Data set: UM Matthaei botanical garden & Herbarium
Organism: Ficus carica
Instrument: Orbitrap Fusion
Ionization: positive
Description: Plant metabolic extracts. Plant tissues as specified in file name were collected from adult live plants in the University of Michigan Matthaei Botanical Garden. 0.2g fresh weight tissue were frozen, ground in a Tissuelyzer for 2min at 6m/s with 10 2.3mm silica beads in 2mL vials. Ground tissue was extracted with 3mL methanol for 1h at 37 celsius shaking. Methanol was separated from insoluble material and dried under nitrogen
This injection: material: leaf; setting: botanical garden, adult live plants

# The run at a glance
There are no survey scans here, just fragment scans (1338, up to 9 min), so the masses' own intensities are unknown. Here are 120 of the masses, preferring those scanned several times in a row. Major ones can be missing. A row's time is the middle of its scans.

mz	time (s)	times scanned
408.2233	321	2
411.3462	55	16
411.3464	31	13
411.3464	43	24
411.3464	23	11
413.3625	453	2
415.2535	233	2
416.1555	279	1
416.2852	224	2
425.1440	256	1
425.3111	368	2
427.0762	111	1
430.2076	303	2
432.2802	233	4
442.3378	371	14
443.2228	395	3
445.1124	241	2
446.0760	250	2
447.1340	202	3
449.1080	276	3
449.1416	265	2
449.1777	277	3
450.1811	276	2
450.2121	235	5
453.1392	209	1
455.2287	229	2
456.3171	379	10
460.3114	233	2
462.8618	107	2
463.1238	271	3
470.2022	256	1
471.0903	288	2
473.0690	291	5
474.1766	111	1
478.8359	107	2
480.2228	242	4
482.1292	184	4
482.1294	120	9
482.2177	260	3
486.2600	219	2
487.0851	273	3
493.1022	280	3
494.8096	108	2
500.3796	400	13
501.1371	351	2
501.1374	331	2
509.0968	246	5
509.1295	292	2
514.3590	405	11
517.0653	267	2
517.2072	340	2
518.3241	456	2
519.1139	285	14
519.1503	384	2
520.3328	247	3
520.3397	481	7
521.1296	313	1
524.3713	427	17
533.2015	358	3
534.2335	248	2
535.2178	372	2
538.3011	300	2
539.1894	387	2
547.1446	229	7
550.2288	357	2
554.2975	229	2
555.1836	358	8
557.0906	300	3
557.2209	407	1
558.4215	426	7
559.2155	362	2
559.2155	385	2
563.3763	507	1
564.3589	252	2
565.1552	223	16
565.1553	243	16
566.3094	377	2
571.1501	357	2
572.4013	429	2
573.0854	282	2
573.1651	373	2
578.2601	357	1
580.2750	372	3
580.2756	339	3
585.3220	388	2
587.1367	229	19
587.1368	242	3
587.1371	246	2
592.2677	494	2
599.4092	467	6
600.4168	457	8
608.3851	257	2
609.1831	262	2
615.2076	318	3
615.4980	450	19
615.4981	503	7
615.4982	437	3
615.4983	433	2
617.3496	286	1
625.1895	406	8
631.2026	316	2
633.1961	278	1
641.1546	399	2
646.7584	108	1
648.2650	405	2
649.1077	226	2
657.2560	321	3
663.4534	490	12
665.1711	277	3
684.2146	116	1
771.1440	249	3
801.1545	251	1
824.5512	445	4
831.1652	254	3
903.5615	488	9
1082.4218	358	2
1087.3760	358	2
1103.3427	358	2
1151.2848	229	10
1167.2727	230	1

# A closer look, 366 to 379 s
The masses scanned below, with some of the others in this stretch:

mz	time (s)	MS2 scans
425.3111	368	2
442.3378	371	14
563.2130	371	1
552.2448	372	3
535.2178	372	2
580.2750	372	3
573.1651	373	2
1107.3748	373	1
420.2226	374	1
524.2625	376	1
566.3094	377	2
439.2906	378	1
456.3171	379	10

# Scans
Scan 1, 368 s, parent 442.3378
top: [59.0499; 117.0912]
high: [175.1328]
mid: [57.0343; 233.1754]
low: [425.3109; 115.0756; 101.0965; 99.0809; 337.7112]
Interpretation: Assigned ions: 175.1328 C9H19O3+, 117.0912 C6H13O2+, 59.0499 C3H7O+. [M+NH4]+ of C21H44O8, probably PPG (7), CC(O)COC(C)COC(C)COC(C)COC(C)COC(C)COC(C)CO. Likely class: Organooxygen compounds.
Chance of each structure for C21H44O8 [M+NH4]+:
  PPG (7), CC(O)COC(C)COC(C)COC(C)COC(C)COC(C)COC(C)CO (86%)
  CC(O)COCC(C)OCC(C)OCC(C)OCC(C)OCC(C)OCC(C)O (3%)
  not listed (11%)

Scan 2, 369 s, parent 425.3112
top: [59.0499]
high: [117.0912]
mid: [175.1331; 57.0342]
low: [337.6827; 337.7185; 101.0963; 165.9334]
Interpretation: Comes out with scan 1, and together they fit one molecule, C21H44O8, as [M+NH4]+ there and [M+H]+ here. PPG (7), CC(O)COC(C)COC(C)COC(C)COC(C)COC(C)COC(C)CO; C21H44O8, [M+H]+. No standard was run. Likely class: Organooxygen compounds.
Chance of each structure for C21H44O8 [M+H]+:
  PPG (7), CC(O)COC(C)COC(C)COC(C)COC(C)COC(C)COC(C)CO (96%)
  not listed (4%)

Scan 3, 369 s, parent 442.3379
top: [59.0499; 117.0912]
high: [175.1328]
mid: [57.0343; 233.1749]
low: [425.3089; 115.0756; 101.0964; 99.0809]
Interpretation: Assigned ions: 233.1749 C12H25O4+, 175.1328 C9H19O3+, 117.0912 C6H13O2+, 115.0756 C6H11O2+, 59.0499 C3H7O+, 57.0343 C3H5O+. [M+NH4]+ of C21H44O8, probably PPG (7), CC(O)COC(C)COC(C)COC(C)COC(C)COC(C)COC(C)CO. Likely class: Organooxygen compounds.
Chance of each structure for C21H44O8 [M+NH4]+:
  PPG (7), CC(O)COC(C)COC(C)COC(C)COC(C)COC(C)COC(C)CO (86%)
  CC(O)COCC(C)OCC(C)OCC(C)OCC(C)OCC(C)OCC(C)O (3%)
  not listed (11%)

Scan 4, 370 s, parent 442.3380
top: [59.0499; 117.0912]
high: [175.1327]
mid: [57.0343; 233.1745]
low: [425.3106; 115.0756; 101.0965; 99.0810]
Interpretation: Fragments: 233.1745 C12H25O4+, 175.1327 C9H19O3+, 117.0912 C6H13O2+, 59.0499 C3H7O+, 57.0343 C3H5O+. [M+NH4]+ of C21H44O8, probably PPG (7), CC(O)COC(C)COC(C)COC(C)COC(C)COC(C)COC(C)CO. Likely class: Organooxygen compounds.
Chance of each structure for C21H44O8 [M+NH4]+:
  PPG (7), CC(O)COC(C)COC(C)COC(C)COC(C)COC(C)COC(C)CO (86%)
  CC(O)COCC(C)OCC(C)OCC(C)OCC(C)OCC(C)OCC(C)O (3%)
  not listed (11%)

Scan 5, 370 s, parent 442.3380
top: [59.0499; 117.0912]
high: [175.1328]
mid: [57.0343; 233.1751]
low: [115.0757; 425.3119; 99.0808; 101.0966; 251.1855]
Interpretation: Assigned product ions: 175.1328 C9H19O3+, 117.0912 C6H13O2+, 59.0499 C3H7O+. [M+NH4]+ of C21H44O8, probably PPG (7), CC(O)COC(C)COC(C)COC(C)COC(C)COC(C)COC(C)CO. Likely class: Organooxygen compounds.
Chance of each structure for C21H44O8 [M+NH4]+:
  PPG (7), CC(O)COC(C)COC(C)COC(C)COC(C)COC(C)COC(C)CO (86%)
  CC(O)COCC(C)OCC(C)OCC(C)OCC(C)OCC(C)OCC(C)O (3%)
  not listed (11%)

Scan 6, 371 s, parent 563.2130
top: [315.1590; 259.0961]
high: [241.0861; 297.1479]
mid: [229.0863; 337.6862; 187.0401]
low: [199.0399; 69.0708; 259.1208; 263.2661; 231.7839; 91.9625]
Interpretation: C28H35O12+; most likely C28H34O12 as [M+H]+. No structure assigned. A better scan would help confirm this.

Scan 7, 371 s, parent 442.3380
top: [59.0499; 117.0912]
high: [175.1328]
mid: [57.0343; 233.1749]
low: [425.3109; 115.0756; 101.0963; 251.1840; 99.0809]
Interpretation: [M+NH4]+ of C21H44O8, probably PPG (7), CC(O)COC(C)COC(C)COC(C)COC(C)COC(C)COC(C)CO. Likely class: Organooxygen compounds.
Chance of each structure for C21H44O8 [M+NH4]+:
  PPG (7), CC(O)COC(C)COC(C)COC(C)COC(C)COC(C)COC(C)CO (86%)
  CC(O)COCC(C)OCC(C)OCC(C)OCC(C)OCC(C)OCC(C)O (3%)
  not listed (11%)

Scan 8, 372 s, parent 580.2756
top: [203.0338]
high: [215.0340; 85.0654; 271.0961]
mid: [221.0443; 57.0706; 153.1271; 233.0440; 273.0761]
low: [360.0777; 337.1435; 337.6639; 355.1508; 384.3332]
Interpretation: C29H42NO11+; most likely C29H38O11 as [M+NH4]+. No structure assigned.

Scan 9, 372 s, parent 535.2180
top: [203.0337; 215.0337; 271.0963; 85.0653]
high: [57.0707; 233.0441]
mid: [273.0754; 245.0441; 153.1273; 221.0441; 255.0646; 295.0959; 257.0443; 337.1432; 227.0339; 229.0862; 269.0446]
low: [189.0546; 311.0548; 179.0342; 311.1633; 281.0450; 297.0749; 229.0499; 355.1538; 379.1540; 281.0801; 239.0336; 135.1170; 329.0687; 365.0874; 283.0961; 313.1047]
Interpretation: C27H35O11+; most likely C27H34O11 as [M+H]+. No structure assigned.

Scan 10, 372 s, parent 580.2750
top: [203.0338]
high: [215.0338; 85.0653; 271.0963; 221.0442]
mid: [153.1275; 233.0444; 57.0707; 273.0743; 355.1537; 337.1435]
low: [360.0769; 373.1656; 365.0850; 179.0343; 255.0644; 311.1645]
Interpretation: Fragments: 215.0338 C12H7O4+, 203.0338 C11H7O4+. C29H42NO11+; most likely C29H38O11 as [M+NH4]+. No structure assigned.

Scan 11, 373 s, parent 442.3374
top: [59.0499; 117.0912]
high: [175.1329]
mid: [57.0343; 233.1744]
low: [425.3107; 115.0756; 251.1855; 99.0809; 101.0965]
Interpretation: [M+NH4]+ of C21H44O8, probably PPG (7), CC(O)COC(C)COC(C)COC(C)COC(C)COC(C)COC(C)CO. Likely class: Organooxygen compounds.
Chance of each structure for C21H44O8 [M+NH4]+:
  PPG (7), CC(O)COC(C)COC(C)COC(C)COC(C)COC(C)COC(C)CO (86%)
  CC(O)COCC(C)OCC(C)OCC(C)OCC(C)OCC(C)OCC(C)O (3%)
  not listed (11%)

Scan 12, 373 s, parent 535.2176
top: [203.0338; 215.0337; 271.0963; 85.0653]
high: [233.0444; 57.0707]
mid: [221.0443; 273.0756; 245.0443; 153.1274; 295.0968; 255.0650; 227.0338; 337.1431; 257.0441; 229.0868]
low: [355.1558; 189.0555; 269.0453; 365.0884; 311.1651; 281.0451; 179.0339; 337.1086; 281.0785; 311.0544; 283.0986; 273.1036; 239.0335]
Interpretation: C27H35O11+; most likely C27H34O11 as [M+H]+. No structure assigned.

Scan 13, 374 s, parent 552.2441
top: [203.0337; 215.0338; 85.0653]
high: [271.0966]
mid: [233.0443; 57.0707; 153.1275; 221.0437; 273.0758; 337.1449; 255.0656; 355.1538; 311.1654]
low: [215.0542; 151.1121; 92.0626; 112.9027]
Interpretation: Elutes with scan 9, and together they fit one molecule, C27H34O11, as [M+H]+ there and [M+NH4]+ here. So this ion is probably C27H38NO11+.

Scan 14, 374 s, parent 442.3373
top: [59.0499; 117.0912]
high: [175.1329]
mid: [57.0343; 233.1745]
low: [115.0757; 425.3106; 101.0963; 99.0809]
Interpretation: [M+NH4]+ of C21H44O8, probably PPG (7), CC(O)COC(C)COC(C)COC(C)COC(C)COC(C)COC(C)CO. Likely class: Organooxygen compounds.
Chance of each structure for C21H44O8 [M+NH4]+:
  PPG (7), CC(O)COC(C)COC(C)COC(C)COC(C)COC(C)COC(C)CO (86%)
  CC(O)COCC(C)OCC(C)OCC(C)OCC(C)OCC(C)OCC(C)O (3%)
  not listed (11%)

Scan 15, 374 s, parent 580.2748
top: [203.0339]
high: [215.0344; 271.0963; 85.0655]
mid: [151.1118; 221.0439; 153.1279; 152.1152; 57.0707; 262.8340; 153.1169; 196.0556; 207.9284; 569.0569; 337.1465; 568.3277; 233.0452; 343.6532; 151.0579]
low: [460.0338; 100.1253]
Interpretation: C29H42NO11+; most likely C29H38O11 as [M+NH4]+. No structure assigned.

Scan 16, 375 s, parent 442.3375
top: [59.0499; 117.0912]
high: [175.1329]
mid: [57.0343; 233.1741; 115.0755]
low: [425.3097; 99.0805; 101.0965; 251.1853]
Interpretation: Peaks explained: 175.1329 C9H19O3+, 117.0912 C6H13O2+, 59.0499 C3H7O+, 57.0343 C3H5O+. [M+NH4]+ of C21H44O8, probably PPG (7), CC(O)COC(C)COC(C)COC(C)COC(C)COC(C)COC(C)CO. Likely class: Organooxygen compounds.
Chance of each structure for C21H44O8 [M+NH4]+:
  PPG (7), CC(O)COC(C)COC(C)COC(C)COC(C)COC(C)COC(C)CO (86%)
  CC(O)COCC(C)OCC(C)OCC(C)OCC(C)OCC(C)OCC(C)O (3%)
  not listed (11%)

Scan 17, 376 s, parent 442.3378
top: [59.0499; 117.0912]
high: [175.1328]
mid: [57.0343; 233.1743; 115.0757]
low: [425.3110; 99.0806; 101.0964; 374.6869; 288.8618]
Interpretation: Assigned ions: 175.1328 C9H19O3+, 117.0912 C6H13O2+, 59.0499 C3H7O+, 57.0343 C3H5O+. [M+NH4]+ of C21H44O8, probably PPG (7), CC(O)COC(C)COC(C)COC(C)COC(C)COC(C)COC(C)CO. Likely class: Organooxygen compounds.
Chance of each structure for C21H44O8 [M+NH4]+:
  PPG (7), CC(O)COC(C)COC(C)COC(C)COC(C)COC(C)COC(C)CO (86%)
  CC(O)COCC(C)OCC(C)OCC(C)OCC(C)OCC(C)OCC(C)O (3%)
  not listed (11%)

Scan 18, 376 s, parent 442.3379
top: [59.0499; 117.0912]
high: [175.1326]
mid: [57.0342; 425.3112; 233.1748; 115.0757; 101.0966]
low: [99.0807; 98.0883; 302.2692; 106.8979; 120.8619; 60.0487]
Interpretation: [M+NH4]+ of C21H44O8, probably PPG (7), CC(O)COC(C)COC(C)COC(C)COC(C)COC(C)COC(C)CO. Likely class: Organooxygen compounds.
Chance of each structure for C21H44O8 [M+NH4]+:
  PPG (7), CC(O)COC(C)COC(C)COC(C)COC(C)COC(C)COC(C)CO (86%)
  CC(O)COCC(C)OCC(C)OCC(C)OCC(C)OCC(C)OCC(C)O (3%)
  not listed (11%)

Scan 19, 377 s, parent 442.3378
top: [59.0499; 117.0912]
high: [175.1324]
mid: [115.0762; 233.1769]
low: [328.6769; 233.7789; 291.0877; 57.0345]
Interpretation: Peaks explained: 175.1324 C9H19O3+, 117.0912 C6H13O2+, 115.0762 C6H11O2+, 59.0499 C3H7O+. [M+NH4]+ of C21H44O8, probably PPG (7), CC(O)COC(C)COC(C)COC(C)COC(C)COC(C)COC(C)CO. Likely class: Organooxygen compounds.
Chance of each structure for C21H44O8 [M+NH4]+:
  PPG (7), CC(O)COC(C)COC(C)COC(C)COC(C)COC(C)COC(C)CO (85%)
  CC(O)COCC(C)OCC(C)OCC(C)OCC(C)OCC(C)OCC(C)O (3%)
  not listed (12%)

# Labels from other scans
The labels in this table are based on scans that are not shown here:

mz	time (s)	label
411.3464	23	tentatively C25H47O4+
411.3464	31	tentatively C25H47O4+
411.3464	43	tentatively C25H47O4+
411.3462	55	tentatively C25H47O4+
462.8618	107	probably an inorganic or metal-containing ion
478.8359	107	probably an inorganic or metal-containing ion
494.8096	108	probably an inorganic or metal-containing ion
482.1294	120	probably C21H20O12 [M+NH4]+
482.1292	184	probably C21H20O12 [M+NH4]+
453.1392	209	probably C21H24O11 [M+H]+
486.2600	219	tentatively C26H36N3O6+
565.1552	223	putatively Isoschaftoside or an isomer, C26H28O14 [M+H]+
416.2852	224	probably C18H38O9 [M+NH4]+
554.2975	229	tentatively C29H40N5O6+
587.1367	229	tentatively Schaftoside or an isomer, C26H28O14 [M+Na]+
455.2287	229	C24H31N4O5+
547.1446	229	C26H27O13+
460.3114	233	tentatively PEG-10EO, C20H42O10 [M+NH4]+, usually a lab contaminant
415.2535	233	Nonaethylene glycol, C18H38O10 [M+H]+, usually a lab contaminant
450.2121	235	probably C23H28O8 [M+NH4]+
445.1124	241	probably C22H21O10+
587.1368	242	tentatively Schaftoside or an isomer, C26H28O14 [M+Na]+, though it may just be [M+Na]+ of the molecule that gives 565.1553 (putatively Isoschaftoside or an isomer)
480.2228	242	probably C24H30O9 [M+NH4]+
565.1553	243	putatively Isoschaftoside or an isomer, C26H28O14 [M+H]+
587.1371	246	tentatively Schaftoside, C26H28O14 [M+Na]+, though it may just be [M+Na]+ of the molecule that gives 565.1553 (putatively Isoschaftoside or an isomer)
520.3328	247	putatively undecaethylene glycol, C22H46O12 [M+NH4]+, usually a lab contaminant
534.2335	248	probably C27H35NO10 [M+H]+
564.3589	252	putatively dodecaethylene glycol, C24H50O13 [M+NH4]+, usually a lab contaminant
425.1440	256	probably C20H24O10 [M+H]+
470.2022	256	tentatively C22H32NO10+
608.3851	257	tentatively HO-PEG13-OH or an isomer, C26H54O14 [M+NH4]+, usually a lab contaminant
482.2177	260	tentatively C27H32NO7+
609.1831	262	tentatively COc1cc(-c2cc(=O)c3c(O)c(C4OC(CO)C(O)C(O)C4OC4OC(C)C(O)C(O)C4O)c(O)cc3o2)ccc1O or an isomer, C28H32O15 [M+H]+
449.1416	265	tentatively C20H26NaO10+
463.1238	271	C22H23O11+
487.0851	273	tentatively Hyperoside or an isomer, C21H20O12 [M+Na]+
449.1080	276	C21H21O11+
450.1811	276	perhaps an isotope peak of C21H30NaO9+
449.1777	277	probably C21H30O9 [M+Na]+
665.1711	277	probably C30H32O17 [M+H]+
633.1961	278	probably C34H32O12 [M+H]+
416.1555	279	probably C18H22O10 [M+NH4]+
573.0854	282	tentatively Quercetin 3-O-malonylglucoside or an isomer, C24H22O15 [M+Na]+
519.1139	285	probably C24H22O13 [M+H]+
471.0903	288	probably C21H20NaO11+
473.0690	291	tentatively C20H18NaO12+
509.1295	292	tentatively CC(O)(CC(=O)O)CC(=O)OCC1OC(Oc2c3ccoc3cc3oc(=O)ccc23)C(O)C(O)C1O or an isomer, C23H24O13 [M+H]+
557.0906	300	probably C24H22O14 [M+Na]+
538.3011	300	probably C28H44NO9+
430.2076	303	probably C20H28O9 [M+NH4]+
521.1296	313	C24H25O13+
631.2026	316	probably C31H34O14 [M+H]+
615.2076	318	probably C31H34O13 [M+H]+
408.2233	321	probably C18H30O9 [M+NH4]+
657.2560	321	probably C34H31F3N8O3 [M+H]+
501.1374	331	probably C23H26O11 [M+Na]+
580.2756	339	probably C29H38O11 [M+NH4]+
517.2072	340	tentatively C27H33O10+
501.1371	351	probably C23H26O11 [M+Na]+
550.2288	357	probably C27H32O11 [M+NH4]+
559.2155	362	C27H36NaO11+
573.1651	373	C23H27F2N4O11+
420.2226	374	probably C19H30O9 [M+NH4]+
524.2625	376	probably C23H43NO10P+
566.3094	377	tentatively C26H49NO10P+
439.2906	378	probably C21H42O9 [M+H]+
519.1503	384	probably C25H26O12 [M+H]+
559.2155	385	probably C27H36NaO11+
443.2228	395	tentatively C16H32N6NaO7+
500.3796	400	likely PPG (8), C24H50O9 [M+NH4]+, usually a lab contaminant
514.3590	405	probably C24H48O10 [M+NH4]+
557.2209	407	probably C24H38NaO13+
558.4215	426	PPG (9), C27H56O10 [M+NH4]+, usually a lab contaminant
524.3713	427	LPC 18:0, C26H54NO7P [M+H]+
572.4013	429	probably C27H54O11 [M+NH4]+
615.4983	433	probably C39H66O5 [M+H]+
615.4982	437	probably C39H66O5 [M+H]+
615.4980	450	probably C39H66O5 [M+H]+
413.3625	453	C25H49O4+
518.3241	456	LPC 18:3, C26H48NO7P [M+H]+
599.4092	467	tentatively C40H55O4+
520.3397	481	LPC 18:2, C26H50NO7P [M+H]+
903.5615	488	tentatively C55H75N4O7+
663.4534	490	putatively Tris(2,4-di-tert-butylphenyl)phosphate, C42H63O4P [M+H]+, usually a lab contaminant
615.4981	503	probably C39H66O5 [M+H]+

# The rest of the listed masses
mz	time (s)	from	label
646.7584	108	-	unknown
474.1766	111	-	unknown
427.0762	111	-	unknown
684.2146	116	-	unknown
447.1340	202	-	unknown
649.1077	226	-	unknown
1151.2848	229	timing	probably [2M+Na]+ of the molecule that gives 587.1367 (tentatively Schaftoside or an isomer)
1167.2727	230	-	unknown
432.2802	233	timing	probably [M+NH4]+ of the molecule that gives 415.2535 (Nonaethylene glycol), usually a lab contaminant
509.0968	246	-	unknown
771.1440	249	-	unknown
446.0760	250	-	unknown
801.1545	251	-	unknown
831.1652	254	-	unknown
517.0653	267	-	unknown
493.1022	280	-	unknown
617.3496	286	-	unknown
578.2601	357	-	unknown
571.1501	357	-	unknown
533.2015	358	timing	probably [M+H]+ of the molecule that gives 550.2288 (C27H32O11)
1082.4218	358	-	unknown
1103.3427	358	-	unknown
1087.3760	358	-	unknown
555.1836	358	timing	probably [M+Na]+ of the molecule that gives 550.2288 (C27H32O11)
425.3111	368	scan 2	PPG (7), C21H44O8 [M+H]+, usually a lab contaminant
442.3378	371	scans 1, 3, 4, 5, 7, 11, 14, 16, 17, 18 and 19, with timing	probably [M+NH4]+ of the molecule that gives 425.3111 (PPG (7)), usually a lab contaminant
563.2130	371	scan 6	probably C28H34O12 [M+H]+
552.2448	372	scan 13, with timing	probably [M+NH4]+ of the molecule that gives 535.2178 (C27H34O11)
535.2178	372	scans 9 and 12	probably C27H34O11 [M+H]+
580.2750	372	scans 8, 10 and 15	probably C29H38O11 [M+NH4]+
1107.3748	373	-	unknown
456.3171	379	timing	probably [M+NH4]+ of the molecule that gives 439.2906 (C21H42O9)
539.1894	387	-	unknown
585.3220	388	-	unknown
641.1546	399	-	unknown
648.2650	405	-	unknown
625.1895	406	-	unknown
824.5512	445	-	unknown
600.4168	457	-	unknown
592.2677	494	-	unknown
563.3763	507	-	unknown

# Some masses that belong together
- At 229 s, 2 masses probably come from one molecule, tentatively Schaftoside or an isomer (C26H28O14): 587.1367 [M+Na]+ and 1151.2848 [2M+Na]+.
- At 233 s, 2 masses probably come from one molecule, Nonaethylene glycol (C18H38O10), usually a lab contaminant: 415.2535 [M+H]+ and 432.2802 [M+NH4]+.
- At 357 s, 3 masses probably come from one molecule, C27H32O11: 550.2288 [M+NH4]+, 533.2015 [M+H]+ and 555.1836 [M+Na]+.
- At 368 s, 2 masses probably come from one molecule, PPG (7) (C21H44O8), usually a lab contaminant: 425.3111 [M+H]+ and 442.3378 [M+NH4]+.
- At 372 s, 2 masses probably come from one molecule, C27H34O11: 535.2178 [M+H]+ and 552.2448 [M+NH4]+.
- At 378 s, 2 masses probably come from one molecule, C21H42O9: 439.2906 [M+H]+ and 456.3171 [M+NH4]+.